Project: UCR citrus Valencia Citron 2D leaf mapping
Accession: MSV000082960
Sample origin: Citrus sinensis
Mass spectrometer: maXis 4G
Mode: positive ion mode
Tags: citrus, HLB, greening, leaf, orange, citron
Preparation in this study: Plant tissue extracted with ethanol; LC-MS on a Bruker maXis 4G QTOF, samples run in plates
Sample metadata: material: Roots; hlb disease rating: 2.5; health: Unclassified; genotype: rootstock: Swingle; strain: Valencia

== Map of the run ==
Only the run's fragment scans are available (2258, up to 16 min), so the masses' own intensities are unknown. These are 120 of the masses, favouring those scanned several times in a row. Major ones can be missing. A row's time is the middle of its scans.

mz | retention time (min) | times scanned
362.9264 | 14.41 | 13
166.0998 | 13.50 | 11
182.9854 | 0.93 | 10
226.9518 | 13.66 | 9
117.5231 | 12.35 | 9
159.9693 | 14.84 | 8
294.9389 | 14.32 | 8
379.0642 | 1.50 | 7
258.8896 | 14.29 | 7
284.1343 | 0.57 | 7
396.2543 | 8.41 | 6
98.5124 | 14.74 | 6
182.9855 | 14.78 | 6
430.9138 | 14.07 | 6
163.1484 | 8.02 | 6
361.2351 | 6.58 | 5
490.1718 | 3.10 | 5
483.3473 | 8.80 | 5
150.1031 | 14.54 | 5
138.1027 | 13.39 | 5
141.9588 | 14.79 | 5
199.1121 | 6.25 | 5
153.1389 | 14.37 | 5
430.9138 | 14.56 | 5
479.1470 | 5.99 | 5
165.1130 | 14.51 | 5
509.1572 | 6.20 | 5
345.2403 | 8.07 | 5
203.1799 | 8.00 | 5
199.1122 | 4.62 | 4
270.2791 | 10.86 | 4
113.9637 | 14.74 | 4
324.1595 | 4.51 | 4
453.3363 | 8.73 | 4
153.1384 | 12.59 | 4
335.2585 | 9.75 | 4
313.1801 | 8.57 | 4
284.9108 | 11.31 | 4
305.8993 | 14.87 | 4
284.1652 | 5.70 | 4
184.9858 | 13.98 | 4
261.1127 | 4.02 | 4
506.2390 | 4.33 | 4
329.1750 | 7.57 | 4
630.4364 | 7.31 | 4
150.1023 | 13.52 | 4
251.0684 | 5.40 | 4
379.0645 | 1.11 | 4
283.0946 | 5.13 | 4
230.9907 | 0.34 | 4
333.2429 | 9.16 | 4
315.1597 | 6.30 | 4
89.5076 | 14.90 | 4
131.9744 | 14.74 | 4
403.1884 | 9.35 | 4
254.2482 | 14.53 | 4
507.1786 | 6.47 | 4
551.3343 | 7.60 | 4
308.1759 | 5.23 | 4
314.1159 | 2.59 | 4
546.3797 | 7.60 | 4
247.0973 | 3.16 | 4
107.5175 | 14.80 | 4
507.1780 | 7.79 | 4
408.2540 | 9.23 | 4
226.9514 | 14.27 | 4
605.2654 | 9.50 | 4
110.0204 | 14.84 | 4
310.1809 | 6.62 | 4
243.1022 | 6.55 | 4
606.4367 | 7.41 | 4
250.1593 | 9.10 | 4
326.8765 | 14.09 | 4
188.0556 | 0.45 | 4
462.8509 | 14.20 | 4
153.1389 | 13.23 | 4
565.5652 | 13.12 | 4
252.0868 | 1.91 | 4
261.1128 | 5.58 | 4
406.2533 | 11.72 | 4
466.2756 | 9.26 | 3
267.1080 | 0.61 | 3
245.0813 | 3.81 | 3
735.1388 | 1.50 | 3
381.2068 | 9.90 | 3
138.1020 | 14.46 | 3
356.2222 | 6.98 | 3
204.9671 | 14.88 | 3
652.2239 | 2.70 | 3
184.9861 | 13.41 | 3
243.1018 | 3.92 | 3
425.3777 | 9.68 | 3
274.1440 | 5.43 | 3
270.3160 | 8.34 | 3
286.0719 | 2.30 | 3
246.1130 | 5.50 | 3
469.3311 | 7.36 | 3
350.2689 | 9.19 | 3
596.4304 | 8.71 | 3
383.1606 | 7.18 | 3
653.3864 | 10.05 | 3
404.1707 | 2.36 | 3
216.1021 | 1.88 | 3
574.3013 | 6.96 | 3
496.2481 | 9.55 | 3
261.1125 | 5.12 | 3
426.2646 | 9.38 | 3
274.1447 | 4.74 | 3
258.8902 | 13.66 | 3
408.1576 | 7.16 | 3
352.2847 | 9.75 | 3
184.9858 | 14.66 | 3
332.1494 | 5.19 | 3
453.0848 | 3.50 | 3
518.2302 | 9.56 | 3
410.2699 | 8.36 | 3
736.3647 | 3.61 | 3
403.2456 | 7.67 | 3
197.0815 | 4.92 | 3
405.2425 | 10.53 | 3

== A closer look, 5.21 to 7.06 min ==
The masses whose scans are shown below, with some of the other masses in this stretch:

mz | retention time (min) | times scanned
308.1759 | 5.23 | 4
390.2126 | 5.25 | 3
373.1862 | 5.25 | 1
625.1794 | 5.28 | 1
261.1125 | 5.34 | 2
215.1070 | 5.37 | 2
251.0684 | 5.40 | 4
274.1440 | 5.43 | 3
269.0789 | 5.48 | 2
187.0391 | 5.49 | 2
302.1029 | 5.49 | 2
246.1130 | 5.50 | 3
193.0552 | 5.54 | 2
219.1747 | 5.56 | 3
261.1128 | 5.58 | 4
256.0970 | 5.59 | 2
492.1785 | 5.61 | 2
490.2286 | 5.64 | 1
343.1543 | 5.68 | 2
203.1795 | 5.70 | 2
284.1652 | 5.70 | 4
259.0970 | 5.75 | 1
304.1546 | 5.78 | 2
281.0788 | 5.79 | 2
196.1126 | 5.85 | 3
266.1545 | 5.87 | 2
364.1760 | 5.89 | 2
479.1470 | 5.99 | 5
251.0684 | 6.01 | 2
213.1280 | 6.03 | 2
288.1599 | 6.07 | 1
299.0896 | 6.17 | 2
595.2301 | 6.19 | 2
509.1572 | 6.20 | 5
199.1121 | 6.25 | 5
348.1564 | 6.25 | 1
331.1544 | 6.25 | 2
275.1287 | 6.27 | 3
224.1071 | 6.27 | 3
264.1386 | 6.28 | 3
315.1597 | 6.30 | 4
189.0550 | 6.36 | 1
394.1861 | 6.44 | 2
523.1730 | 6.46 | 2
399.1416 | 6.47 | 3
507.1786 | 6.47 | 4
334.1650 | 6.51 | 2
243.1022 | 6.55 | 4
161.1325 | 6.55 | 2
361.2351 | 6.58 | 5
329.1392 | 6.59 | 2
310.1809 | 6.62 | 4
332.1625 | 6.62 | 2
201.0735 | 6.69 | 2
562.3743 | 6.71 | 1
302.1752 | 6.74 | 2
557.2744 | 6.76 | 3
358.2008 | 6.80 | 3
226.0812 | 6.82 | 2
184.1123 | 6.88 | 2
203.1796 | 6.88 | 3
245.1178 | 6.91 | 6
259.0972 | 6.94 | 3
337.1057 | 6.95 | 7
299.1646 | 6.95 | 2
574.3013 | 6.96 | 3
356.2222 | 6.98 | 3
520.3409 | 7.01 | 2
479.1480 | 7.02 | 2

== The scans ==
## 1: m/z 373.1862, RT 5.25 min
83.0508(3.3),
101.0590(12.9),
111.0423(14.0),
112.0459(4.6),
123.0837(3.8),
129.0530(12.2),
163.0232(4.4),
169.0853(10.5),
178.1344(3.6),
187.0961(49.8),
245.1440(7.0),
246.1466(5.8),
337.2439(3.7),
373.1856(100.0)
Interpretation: Composition C18H29O8+; not identified further. This ion alone may not settle the call. (p = 0.96).
Annotated peaks:
373.1856: C18H29O8+ (precursor)
187.0961: C9H15O4+
169.0853: C9H13O3+
163.0232: C5H7O6+
101.0590: C5H9O2+

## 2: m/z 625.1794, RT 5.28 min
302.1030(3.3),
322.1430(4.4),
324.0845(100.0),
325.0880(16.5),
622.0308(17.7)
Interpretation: Composition C32H30N2NaO10+; not identified further. (p = 0.98).
Annotated peaks:
324.0845: C16H15NNaO5+

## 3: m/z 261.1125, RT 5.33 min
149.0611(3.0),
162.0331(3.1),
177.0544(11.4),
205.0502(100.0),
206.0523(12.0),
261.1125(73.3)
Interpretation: Ion C15H17O4+, likely [M+H]+ of C15H16O4; structure open. (p = 0.99). Likely class: Coumarins and derivatives.
Annotated peaks:
261.1125: C15H17O4+ (precursor)
205.0502: C11H9O4+
177.0544: C10H9O3+

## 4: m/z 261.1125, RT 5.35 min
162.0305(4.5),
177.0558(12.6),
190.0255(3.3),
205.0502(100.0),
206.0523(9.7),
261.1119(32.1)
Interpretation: Ion C15H17O4+, likely [M+H]+ of C15H16O4; structure open. (p = 0.99). Likely class: Coumarins and derivatives.
Annotated peaks:
261.1119: C15H17O4+ (precursor)
205.0502: C11H9O4+
177.0558: C10H9O3+

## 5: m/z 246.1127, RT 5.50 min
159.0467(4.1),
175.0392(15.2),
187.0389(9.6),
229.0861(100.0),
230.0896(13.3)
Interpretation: Composition C14H16NO3+; not identified further. (p = 1.00). Likely class: Coumarins and derivatives.
Annotated peaks:
229.0861: C14H13O3+
187.0389: C11H7O3+
175.0392: C10H7O3+

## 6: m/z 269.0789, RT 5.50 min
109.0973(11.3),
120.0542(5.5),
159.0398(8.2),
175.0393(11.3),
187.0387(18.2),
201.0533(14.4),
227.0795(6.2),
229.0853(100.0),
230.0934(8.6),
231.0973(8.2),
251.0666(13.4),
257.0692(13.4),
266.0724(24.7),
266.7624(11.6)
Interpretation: Ion C14H14NaO4+, likely [M+Na]+ of C14H14O4; structure open. (p = 0.93). Likely class: Coumarins and derivatives.
Annotated peaks:
229.0853: C14H13O3+
201.0533: C10H10NaO3+
187.0387: C11H7O3+
175.0393: C10H7O3+

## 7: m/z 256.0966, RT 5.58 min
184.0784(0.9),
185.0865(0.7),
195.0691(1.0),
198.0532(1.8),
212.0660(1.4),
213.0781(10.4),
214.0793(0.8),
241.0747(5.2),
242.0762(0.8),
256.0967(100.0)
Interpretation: Ion C15H14NO3+, likely [M+H]+ of C15H13NO3; structure open. (p = 0.98).
Annotated peaks:
256.0967: C15H14NO3+ (precursor)
241.0747: C14H11NO3+•
213.0781: C13H11NO2+•

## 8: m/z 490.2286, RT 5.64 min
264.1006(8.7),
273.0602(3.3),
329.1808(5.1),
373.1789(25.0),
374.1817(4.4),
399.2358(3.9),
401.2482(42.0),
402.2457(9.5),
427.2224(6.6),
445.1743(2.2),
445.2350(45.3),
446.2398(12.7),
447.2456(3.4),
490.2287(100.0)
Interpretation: Tentative composition C28H34NaO6+. What was isolated is the M+1 isotope of that ion. (p = 0.68)

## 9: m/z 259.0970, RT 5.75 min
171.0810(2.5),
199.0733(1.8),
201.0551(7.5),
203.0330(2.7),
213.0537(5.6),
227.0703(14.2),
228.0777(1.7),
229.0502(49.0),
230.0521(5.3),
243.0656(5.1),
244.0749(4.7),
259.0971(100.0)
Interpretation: Putatively Xanthoxyletin (C15H14O4, [M+H]+): COc1c2c(cc3oc(=O)ccc13)OC(C)(C)C=C2. Class: Phenylpropanoids and polyketides > Coumarins and derivatives.
Annotated peaks:
259.0971: C15H15O4+ (precursor)
243.0656: C14H11O4+
229.0502: C13H9O4+
227.0703: C14H11O3+
201.0551: C12H9O3+
171.0810: C12H11O+

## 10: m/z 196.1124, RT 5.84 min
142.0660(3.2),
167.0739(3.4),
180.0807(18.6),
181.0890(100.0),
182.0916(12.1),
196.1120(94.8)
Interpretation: Composition C14H14N+; not identified further. (p = 1.00).
Annotated peaks:
196.1120: C14H14N+ (precursor)
181.0890: C13H11N+•
180.0807: C13H10N+

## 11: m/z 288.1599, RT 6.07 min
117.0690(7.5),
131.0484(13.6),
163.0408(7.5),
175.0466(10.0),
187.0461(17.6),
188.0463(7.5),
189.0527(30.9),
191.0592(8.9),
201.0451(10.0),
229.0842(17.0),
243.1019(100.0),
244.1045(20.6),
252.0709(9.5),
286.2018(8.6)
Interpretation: Composition C17H22NO3+; not identified further. (p = 0.98).
Annotated peaks:
243.1019: C15H15O3+
131.0484: C9H7O+

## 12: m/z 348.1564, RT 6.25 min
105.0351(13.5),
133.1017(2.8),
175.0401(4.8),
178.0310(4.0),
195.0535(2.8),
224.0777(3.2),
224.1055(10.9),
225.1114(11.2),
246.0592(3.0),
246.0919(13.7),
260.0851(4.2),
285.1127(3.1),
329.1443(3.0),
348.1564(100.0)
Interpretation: Tentative composition C20H23NNaO3+. A better scan would help confirm this.

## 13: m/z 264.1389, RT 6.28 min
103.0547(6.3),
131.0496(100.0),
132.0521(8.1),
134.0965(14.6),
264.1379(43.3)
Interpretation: Composition C18H18NO+; not identified further. (p = 0.97).
Annotated peaks:
264.1379: C18H18NO+ (precursor)
134.0965: C9H12N+
131.0496: C9H7O+
103.0547: C8H7+

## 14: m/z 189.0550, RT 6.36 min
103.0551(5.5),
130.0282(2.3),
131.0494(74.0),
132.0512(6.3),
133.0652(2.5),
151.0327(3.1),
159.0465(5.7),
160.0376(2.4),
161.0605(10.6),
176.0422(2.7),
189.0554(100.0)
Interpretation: Composition C11H9O3+; not identified further. May be an in-source fragment. (p = 1.00).
Annotated peaks:
189.0554: C11H9O3+ (precursor)
161.0605: C10H9O2+
131.0494: C9H7O+
103.0551: C8H7+

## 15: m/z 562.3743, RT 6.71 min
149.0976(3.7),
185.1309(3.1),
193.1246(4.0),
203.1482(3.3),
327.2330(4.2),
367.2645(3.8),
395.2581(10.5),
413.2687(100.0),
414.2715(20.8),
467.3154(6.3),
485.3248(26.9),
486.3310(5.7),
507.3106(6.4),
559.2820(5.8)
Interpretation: Ion C32H52NO7+, likely [M+NH4]+ of C32H48O7; structure open. (p = 0.94).
Annotated peaks:
467.3154: C30H43O4+
413.2687: C26H37O4+
327.2330: C22H31O2+

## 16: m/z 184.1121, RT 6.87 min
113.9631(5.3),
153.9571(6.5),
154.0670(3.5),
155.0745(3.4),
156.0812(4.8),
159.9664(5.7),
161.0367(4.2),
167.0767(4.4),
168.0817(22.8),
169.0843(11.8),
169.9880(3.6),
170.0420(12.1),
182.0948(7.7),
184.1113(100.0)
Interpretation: Tentative composition C13H14N+.

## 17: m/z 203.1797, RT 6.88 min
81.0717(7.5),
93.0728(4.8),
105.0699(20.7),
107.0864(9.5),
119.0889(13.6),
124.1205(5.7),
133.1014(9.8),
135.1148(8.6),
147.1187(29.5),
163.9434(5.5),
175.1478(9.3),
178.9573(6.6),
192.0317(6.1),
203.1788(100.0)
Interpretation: Composition C15H23+; not identified further.

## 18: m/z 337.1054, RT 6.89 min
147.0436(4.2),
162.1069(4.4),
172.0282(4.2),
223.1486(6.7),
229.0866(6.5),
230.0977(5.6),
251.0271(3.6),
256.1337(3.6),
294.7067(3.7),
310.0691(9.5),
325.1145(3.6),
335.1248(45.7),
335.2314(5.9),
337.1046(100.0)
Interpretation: Tentative composition C18H18NaO5+. A better scan would help confirm this.

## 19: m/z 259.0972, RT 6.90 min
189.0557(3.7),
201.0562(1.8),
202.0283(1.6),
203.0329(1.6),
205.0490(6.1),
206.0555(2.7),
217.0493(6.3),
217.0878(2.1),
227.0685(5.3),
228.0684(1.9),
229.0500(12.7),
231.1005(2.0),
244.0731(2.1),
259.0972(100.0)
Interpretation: Composition C15H15O4+; not identified further. A better scan would help confirm this. (p = 0.96).
Annotated peaks:
259.0972: C15H15O4+ (precursor)
244.0731: C14H12O4+•
229.0500: C13H9O4+
217.0493: C12H9O4+
205.0490: C11H9O4+
189.0557: C11H9O3+

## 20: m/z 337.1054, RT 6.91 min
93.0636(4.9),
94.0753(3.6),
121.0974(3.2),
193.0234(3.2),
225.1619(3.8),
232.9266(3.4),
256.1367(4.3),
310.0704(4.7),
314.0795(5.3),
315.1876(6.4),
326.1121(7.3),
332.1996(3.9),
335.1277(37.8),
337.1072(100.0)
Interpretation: Tentative composition C18H18NaO5+.

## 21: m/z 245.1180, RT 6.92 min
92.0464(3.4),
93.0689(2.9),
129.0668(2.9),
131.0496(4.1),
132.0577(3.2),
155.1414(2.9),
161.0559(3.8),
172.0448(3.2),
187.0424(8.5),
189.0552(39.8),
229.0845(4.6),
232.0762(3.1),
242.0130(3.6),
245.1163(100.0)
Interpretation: [M+H]+ of C15H16O3; a weak lead is Osthole, COc1ccc2ccc(=O)oc2c1CC=C(C)C or something close to it. (p = 0.55). Likely class: Coumarins and derivatives.
Structure candidates for C15H16O3 [M+H]+, most likely first:
Osthole, COc1ccc2ccc(=O)oc2c1CC=C(C)C: 0.34
none of these: 0.66
Annotated peaks:
245.1163: C15H17O3+ (precursor)
189.0552: C11H9O3+
131.0496: C9H7O+

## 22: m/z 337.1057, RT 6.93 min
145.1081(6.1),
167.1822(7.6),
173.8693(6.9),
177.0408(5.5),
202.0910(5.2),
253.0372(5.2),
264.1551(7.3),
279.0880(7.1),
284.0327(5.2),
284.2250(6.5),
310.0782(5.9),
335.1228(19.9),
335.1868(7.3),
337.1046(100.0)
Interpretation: Tentative composition C18H18NaO5+. This ion alone may not settle the call.

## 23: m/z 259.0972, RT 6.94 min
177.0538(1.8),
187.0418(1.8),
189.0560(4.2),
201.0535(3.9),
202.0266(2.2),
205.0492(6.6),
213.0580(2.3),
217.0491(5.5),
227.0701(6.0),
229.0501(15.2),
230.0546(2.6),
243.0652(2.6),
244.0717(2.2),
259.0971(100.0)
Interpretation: Ion C15H15O4+, likely [M+H]+ of C15H14O4; structure open. A better scan would help confirm this. (p = 0.77).
Structure candidates for C15H14O4 [M+H]+, most likely first:
Xanthoxyletin, COc1c2c(cc3oc(=O)ccc13)OC(C)(C)C=C2: 0.07
5-Methoxyseselin, COc1cc2c(c3oc(=O)ccc13)C=CC(C)(C)O2: 0.06
Alloxanthoxyletin, COc1cc2oc(=O)ccc2c2c1C=CC(C)(C)O2: 0.05
none of these: 0.82
Annotated peaks:
259.0971: C15H15O4+ (precursor)
243.0652: C14H11O4+
229.0501: C13H9O4+
227.0701: C14H11O3+
217.0491: C12H9O4+
205.0492: C11H9O4+
202.0266: C11H6O4+•

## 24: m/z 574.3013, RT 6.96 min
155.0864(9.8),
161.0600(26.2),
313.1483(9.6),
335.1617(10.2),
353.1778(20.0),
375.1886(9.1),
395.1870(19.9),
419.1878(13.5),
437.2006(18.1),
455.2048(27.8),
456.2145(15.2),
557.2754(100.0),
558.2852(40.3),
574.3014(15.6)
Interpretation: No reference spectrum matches. Formula: undetermined. Mass differences fit NH3 to 557.2754. By mass alone: 155.0864 C12H11+.

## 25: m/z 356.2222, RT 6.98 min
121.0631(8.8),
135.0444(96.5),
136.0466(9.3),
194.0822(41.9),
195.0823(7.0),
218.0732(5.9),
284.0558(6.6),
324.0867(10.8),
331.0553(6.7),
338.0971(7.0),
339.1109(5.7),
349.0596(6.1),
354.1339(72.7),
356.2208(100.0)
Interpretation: Tentative composition C22H30NO3+. A better scan would help confirm this. (p = 0.87).
Annotated peaks:
356.2208: C22H30NO3+ (precursor)
194.0822: C10H12NO3+
135.0444: C8H7O2+

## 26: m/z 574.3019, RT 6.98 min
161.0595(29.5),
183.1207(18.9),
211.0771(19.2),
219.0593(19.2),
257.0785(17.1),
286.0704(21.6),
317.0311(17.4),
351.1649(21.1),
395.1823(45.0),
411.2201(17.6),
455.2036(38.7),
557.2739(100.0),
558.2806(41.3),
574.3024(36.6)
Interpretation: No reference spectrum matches. Formula: undetermined. Mass differences fit NH3 to 557.2739.

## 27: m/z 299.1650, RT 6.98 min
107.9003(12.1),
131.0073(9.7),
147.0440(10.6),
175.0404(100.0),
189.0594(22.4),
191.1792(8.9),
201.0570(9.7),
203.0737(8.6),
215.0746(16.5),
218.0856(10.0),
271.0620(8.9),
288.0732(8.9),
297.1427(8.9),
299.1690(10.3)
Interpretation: Composition C19H23O3+; not identified further.

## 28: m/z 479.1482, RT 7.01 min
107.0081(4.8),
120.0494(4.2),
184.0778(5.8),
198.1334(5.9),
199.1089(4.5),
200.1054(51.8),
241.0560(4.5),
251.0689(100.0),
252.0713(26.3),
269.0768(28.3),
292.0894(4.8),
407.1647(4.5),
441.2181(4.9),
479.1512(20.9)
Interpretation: Composition C28H24NaO6+; not identified further. A better scan would help confirm this. (p = 0.95).
Annotated peaks:
479.1512: C28H24NaO6+ (precursor)
251.0689: C14H12NaO3+
199.1089: C12H16NaO+

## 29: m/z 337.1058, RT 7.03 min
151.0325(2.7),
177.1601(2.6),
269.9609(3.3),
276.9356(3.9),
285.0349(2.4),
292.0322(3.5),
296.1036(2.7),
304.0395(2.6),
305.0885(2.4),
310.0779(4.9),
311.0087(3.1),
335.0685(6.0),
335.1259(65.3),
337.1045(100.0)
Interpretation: Tentative composition C18H18NaO5+. This ion alone may not settle the call.

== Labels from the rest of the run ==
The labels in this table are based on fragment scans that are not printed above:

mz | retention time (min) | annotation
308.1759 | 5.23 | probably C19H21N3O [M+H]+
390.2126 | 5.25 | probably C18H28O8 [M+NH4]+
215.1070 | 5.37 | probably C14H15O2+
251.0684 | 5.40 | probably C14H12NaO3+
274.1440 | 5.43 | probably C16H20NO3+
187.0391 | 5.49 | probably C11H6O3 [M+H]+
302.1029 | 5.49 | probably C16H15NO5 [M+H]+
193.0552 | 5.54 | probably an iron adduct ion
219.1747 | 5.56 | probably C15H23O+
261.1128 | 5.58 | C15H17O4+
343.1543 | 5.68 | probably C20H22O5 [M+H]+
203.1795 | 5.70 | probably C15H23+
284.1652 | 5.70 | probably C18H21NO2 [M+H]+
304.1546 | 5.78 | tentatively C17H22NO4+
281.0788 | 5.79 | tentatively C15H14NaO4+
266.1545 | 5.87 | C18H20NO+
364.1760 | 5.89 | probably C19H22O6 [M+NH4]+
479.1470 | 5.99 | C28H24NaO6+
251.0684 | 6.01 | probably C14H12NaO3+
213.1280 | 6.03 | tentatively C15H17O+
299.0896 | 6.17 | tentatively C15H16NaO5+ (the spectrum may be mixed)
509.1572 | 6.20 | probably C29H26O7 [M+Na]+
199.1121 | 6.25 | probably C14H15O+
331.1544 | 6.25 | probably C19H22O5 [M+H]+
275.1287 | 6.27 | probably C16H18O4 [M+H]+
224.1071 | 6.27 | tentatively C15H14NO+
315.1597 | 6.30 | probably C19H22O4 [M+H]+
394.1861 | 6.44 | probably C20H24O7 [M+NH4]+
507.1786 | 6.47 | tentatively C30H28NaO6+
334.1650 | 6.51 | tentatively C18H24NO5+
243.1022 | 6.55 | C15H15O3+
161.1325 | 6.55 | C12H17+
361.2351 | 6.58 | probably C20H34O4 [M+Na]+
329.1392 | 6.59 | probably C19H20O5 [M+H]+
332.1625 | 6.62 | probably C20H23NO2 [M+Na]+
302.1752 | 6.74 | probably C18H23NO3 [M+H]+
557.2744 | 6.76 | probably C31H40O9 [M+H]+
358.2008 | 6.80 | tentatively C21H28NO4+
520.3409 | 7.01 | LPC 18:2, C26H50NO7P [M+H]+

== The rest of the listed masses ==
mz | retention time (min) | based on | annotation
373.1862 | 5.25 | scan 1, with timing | probably [M+H]+ of the molecule that gives 390.2126 (C18H28O8)
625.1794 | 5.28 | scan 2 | C32H30N2NaO10+
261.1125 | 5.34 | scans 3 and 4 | probably C15H16O4 [M+H]+
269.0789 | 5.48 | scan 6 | probably C14H14O4 [M+Na]+
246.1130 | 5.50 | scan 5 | C14H16NO3+
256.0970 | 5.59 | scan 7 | probably C15H13NO3 [M+H]+
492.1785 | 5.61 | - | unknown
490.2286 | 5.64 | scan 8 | perhaps an isotope peak of C28H34NaO6+
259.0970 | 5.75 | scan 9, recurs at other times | putatively Xanthoxyletin, C15H14O4 [M+H]+ (perhaps background, or a peak's tail)
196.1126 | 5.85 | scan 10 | C14H14N+
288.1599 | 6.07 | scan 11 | C17H22NO3+
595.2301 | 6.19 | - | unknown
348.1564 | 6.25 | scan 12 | tentatively C20H23NNaO3+
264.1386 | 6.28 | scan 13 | C18H18NO+
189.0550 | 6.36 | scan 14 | C11H9O3+
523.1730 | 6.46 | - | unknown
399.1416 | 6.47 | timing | probably [M+Na]+ of the molecule that gives 394.1861 (C20H24O7)
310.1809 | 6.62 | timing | probably [M+H]+ of the molecule that gives 332.1625 (C20H23NO2)
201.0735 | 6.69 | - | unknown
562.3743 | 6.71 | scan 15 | probably C32H48O7 [M+NH4]+
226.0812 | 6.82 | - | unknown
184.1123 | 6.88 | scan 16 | tentatively C13H14N+
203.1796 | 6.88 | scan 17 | probably C15H23+
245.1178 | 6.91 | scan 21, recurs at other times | tentatively Osthole or an isomer, C15H16O3 [M+H]+ (perhaps background, or a peak's tail)
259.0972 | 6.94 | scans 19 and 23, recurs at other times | probably C15H14O4 [M+H]+ (perhaps background, or a peak's tail)
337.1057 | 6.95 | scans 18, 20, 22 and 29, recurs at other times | tentatively C18H18NaO5+ (perhaps background, or a peak's tail)
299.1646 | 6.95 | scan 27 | probably C19H23O3+
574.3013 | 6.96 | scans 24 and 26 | unknown
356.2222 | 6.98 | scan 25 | tentatively C22H30NO3+
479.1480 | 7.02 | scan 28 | probably C28H24NaO6+

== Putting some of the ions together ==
- At 5.25 min, 2 masses probably come from one molecule, C18H28O8: 390.2126 [M+NH4]+ and 373.1862 [M+H]+.
- At 6.44 min, 2 masses probably come from one molecule, C20H24O7: 394.1861 [M+NH4]+ and 399.1416 [M+Na]+.
- At 6.62 min, 2 masses probably come from one molecule, C20H23NO2: 332.1625 [M+Na]+ and 310.1809 [M+H]+.